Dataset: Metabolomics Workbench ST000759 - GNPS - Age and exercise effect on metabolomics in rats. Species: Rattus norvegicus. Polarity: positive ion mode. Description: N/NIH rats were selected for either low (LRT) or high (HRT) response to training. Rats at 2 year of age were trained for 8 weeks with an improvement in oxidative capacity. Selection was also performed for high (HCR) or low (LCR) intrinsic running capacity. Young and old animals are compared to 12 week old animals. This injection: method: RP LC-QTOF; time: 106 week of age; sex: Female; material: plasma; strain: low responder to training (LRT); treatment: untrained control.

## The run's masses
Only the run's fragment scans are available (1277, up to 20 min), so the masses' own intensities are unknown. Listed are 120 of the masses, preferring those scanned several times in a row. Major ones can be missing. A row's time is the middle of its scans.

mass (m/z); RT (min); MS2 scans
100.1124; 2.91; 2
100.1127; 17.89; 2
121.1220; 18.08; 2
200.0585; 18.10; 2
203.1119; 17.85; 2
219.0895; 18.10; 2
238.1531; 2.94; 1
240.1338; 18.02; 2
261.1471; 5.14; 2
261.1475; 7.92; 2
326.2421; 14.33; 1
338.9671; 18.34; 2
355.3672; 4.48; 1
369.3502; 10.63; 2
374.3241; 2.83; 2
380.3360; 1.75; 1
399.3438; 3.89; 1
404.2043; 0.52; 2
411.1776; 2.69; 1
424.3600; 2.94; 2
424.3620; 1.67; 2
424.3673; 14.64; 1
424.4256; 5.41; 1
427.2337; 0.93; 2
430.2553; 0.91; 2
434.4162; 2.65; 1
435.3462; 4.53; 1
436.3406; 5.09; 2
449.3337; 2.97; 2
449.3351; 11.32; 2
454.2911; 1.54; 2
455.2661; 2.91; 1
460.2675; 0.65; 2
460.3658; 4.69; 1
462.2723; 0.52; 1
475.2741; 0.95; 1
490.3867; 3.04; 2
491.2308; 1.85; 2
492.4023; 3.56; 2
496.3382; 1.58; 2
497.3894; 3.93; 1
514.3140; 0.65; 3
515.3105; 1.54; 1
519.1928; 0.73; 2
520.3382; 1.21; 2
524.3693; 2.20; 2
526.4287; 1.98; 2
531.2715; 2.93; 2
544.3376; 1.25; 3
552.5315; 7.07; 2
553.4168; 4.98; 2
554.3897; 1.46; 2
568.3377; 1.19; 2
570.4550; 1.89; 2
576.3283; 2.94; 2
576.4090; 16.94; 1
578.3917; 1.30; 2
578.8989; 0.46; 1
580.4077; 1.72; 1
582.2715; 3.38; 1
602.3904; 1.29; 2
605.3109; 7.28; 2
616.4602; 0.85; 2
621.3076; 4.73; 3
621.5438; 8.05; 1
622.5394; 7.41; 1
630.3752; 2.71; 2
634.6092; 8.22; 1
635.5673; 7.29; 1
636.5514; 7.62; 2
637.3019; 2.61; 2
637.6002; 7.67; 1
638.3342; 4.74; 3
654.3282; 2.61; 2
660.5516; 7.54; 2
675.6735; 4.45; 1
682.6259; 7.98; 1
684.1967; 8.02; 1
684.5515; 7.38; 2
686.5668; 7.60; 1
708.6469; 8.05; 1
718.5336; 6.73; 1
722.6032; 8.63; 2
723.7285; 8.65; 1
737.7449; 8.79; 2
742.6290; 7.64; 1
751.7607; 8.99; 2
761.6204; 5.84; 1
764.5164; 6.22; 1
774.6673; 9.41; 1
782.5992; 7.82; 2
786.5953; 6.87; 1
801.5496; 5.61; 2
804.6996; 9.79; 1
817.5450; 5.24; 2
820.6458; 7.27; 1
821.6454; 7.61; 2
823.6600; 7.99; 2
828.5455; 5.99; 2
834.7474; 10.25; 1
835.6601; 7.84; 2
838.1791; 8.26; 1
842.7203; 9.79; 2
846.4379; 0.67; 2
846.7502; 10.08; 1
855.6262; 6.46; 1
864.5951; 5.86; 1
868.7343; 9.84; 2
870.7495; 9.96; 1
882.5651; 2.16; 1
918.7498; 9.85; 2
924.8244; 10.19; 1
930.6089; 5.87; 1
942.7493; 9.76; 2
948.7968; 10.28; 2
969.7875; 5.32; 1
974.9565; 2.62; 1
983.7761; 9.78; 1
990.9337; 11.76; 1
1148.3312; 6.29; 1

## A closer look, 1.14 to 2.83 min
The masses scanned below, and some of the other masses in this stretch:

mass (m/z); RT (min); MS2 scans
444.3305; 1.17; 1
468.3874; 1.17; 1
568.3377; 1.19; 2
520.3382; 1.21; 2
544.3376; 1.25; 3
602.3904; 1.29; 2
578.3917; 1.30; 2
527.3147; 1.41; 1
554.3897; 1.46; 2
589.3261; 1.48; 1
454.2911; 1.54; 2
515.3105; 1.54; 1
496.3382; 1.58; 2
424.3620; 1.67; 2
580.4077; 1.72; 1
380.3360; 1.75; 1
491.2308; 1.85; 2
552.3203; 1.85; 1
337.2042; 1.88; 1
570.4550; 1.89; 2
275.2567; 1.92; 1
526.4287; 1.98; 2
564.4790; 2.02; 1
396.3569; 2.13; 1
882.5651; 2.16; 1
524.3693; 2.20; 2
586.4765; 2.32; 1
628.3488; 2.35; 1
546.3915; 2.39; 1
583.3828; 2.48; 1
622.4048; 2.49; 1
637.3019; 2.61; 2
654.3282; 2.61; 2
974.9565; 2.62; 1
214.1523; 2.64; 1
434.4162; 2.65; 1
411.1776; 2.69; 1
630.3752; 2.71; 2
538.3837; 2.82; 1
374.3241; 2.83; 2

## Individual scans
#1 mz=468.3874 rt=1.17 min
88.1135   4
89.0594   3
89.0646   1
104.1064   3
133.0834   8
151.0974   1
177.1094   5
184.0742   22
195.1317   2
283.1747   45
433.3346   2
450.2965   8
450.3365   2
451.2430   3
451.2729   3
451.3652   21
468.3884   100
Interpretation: Losses from the precursor: NH3 to 451.3652. Low-mass fragments fit 104.1064 C5H14NO+, 89.0594 C4H9O2+.

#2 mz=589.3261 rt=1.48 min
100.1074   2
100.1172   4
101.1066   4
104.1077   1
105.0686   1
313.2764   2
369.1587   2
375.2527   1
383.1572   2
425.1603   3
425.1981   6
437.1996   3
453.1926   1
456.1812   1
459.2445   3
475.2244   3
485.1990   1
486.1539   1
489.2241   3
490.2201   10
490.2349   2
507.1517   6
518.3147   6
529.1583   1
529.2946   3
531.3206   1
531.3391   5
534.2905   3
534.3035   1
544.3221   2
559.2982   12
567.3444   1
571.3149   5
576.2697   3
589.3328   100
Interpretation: Low-mass fragments fit 104.1077 C5H14NO+, 101.1066 C5H13N2+.

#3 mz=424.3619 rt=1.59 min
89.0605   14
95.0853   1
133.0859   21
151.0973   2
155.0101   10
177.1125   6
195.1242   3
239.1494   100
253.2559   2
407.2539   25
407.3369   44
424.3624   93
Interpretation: [M+NH4]+ of C22H46O6; probably Laureth-5, CCCCCCCCCCCCOCCOCCOCCOCCOCCO or a near isomer. Class: Organooxygen compounds.
Fragment ions: 239.1494 C10H23O6+ | 407.3369 C22H47O6+ (loss of NH3) | 424.3624 C22H50NO6+ (precursor)

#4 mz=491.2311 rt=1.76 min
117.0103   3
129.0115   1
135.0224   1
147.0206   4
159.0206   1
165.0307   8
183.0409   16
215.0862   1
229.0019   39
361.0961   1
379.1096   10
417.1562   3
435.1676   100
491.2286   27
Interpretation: Best ion formula, uncertain: C23H41O7P2+. Class: Benzene and substituted derivatives.
Fragment ions: 165.0307 C5H10O4P+ | 229.0019 C5H11O6P2+ | 379.1096 C15H25O7P2+ | 435.1676 C19H33O7P2+ (loss of C4H8) | 491.2286 C23H41O7P2+ (precursor)

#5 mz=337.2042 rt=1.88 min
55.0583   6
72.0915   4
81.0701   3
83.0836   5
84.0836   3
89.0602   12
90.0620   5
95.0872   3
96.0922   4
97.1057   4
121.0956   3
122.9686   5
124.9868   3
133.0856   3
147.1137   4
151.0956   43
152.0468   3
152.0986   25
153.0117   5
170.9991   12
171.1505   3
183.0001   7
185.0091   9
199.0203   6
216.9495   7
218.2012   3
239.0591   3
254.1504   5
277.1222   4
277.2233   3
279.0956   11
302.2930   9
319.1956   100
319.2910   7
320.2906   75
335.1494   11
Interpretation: Losses from the precursor: H2O to 319.1956. Low-mass fragments fit 89.0602 C4H9O2+.

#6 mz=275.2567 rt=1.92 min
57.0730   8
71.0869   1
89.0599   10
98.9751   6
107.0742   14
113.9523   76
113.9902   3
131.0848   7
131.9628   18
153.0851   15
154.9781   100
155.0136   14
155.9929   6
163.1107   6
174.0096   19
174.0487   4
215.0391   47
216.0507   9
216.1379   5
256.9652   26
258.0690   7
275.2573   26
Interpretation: Best ion formula, uncertain: C16H35O3+. This spectrum alone may not be enough to confirm it. Much of the strong signal is not assigned to this ion.

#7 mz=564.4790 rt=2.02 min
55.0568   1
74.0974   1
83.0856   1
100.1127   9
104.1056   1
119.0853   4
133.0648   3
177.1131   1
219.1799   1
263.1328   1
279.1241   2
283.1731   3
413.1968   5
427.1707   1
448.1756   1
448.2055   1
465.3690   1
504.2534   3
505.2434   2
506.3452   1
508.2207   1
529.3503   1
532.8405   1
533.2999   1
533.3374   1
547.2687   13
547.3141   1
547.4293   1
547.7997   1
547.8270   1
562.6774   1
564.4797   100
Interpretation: Low-mass fragments fit 119.0853 C9H11+, 100.1127 C6H14N+, 83.0856 C6H11+, 74.0974 C4H12N+.

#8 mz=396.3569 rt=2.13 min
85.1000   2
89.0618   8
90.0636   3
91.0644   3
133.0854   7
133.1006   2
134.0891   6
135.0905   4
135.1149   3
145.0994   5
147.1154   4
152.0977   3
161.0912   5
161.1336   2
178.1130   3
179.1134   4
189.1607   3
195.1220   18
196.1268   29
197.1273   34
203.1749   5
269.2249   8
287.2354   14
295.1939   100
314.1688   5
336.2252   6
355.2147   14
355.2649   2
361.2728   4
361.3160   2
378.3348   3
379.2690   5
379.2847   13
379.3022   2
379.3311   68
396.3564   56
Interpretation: Best ion formula, uncertain: C21H48NO5+. The selected precursor is its M+2 isotope peak.

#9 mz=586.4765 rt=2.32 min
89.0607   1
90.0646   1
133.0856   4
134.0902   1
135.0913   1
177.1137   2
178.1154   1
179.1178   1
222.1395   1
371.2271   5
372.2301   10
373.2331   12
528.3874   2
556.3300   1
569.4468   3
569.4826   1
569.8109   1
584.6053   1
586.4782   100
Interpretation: Low-mass fragments fit 135.0913 C8H11N2+, 89.0607 C4H9O2+.

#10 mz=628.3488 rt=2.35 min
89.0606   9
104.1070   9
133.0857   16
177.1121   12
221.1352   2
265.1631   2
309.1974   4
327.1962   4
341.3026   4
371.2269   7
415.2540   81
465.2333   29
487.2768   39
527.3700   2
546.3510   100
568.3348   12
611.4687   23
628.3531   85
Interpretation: Losses from the precursor: C2H4O2 to 568.3348. Low-mass fragments fit 104.1070 C5H14NO+, 89.0606 C4H9O2+.

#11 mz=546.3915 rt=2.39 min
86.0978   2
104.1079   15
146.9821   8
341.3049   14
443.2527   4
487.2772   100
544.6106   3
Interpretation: Best ion formula, uncertain: C27H58NNaO6P+.

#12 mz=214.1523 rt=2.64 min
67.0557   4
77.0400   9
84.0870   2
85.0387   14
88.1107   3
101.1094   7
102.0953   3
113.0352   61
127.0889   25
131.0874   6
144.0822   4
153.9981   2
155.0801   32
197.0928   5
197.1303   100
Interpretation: Losses from the precursor: C3H9N to 155.0801. Low-mass fragments fit 85.0387 C3H5N2O+.

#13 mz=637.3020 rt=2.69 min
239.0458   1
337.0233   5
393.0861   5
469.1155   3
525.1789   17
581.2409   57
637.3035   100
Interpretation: Best ion formula, uncertain: C33H51O8P2+. This ion alone may not settle the call.
Fragment ions: 337.0233 C11H15O8P2+ | 393.0861 C15H23O8P2+ | 469.1155 C21H27O8P2+ | 525.1789 C25H35O8P2+ | 581.2409 C29H43O8P2+ (loss of C4H8) | 637.3035 C33H51O8P2+ (precursor)

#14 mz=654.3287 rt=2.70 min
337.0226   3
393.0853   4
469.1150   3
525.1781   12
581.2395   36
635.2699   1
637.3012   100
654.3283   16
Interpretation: Best ion formula, uncertain: C33H54NO8P2+. This scan alone may not settle the call.

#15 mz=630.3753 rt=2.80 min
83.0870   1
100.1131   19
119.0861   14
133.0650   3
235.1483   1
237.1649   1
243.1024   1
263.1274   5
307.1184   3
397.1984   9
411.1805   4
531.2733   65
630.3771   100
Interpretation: Low-mass fragments fit 119.0861 C9H11+, 100.1131 C6H14N+. Candidate ion formulas, none certain: C32H57NO9P+, score 0.17.

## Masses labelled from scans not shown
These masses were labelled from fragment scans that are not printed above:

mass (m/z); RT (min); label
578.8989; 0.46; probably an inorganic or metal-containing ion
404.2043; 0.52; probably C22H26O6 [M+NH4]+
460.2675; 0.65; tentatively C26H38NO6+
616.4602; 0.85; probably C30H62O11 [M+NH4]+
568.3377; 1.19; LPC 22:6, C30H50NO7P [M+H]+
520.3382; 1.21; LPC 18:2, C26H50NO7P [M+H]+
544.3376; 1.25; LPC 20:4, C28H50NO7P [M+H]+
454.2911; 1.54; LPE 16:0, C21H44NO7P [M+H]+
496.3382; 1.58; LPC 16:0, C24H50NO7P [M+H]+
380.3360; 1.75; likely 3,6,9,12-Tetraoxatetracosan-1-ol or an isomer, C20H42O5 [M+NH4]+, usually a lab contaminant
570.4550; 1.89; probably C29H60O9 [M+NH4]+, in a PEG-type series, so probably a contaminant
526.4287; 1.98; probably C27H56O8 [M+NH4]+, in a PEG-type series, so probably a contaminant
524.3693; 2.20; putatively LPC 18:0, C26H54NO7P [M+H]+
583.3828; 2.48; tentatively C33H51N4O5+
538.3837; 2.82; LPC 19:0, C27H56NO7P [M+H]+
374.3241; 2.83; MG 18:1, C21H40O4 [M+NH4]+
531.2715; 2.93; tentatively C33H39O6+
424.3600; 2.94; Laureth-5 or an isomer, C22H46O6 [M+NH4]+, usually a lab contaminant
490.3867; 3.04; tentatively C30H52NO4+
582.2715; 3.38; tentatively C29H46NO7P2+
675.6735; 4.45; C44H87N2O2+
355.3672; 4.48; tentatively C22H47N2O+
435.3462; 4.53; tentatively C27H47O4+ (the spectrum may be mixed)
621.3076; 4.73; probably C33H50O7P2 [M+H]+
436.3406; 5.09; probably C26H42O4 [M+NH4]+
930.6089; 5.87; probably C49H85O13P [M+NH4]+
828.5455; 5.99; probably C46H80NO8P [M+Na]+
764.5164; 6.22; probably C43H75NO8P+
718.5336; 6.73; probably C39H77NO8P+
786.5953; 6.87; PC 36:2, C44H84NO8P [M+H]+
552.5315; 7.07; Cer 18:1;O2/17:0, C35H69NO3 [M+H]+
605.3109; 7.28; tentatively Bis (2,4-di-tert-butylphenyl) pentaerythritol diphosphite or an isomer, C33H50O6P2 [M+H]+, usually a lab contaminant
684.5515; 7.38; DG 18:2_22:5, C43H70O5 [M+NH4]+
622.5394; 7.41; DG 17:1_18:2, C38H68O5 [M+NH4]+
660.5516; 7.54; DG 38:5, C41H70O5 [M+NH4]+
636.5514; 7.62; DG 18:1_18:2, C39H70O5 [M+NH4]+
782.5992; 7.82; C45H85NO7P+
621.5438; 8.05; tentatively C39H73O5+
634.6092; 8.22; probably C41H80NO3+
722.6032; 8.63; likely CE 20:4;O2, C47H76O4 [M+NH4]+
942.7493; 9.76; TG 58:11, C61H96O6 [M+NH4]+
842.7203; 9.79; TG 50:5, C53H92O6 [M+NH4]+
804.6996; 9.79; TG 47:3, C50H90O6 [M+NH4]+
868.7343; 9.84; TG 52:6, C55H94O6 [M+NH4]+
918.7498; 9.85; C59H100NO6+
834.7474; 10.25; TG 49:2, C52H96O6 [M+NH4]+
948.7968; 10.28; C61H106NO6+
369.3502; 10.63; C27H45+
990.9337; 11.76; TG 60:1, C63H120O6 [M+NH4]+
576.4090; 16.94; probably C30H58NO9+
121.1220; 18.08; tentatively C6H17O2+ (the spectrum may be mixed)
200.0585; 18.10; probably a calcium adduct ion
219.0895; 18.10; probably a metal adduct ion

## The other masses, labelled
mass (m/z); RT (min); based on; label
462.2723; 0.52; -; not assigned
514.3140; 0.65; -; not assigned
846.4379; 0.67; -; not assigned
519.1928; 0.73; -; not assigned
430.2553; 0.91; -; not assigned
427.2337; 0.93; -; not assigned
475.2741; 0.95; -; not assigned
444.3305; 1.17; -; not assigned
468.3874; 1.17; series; likely a PEG-type polymer or detergent, one of a series 44.026 Da apart in neutral mass
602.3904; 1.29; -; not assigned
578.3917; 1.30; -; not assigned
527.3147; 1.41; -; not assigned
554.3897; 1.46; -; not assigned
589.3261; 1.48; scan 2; not assigned
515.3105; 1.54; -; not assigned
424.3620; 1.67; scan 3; likely Laureth-5 or an isomer, C22H46O6 [M+NH4]+, usually a lab contaminant
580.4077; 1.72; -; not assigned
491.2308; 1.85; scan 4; tentatively C23H41O7P2+
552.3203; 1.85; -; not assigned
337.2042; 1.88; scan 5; not assigned
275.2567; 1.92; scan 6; tentatively C16H35O3+ (the spectrum may be mixed)
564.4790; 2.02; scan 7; not assigned
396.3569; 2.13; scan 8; perhaps an isotope peak of C21H48NO5+
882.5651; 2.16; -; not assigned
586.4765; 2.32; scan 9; not assigned
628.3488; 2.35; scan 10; not assigned
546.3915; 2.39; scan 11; tentatively C27H58NNaO6P+
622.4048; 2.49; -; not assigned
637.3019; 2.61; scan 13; tentatively C33H51O8P2+
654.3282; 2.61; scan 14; tentatively C33H54NO8P2+
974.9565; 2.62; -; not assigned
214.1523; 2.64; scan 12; not assigned
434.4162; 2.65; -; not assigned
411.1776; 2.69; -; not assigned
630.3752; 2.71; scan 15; not assigned
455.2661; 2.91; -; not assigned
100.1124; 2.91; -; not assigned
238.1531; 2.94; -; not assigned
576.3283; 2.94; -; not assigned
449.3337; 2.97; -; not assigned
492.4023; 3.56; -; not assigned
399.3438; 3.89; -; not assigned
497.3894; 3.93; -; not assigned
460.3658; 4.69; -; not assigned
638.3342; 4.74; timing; probably [M+NH4]+ of the molecule that gives 621.3076 (C33H50O7P2)
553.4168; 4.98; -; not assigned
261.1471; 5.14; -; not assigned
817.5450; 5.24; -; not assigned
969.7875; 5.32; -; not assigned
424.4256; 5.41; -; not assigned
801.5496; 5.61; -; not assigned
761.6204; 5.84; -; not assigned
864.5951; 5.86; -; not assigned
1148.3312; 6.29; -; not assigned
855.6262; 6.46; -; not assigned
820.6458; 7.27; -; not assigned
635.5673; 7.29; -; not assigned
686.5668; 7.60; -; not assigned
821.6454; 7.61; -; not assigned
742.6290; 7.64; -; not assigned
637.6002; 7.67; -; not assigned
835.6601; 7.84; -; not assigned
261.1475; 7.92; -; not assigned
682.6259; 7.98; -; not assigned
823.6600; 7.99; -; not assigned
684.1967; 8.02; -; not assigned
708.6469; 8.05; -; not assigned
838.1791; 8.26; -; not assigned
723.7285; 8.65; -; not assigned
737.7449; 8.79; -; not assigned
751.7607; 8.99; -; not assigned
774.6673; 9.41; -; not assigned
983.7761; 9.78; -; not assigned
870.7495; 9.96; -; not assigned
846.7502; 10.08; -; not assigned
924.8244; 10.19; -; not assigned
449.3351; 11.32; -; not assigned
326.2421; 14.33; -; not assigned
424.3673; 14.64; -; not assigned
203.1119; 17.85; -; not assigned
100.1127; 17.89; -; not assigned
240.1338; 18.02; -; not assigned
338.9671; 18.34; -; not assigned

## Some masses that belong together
- At 4.73 min, 2 masses probably come from one molecule, C33H50O7P2: 621.3076 [M+H]+ and 638.3342 [M+NH4]+.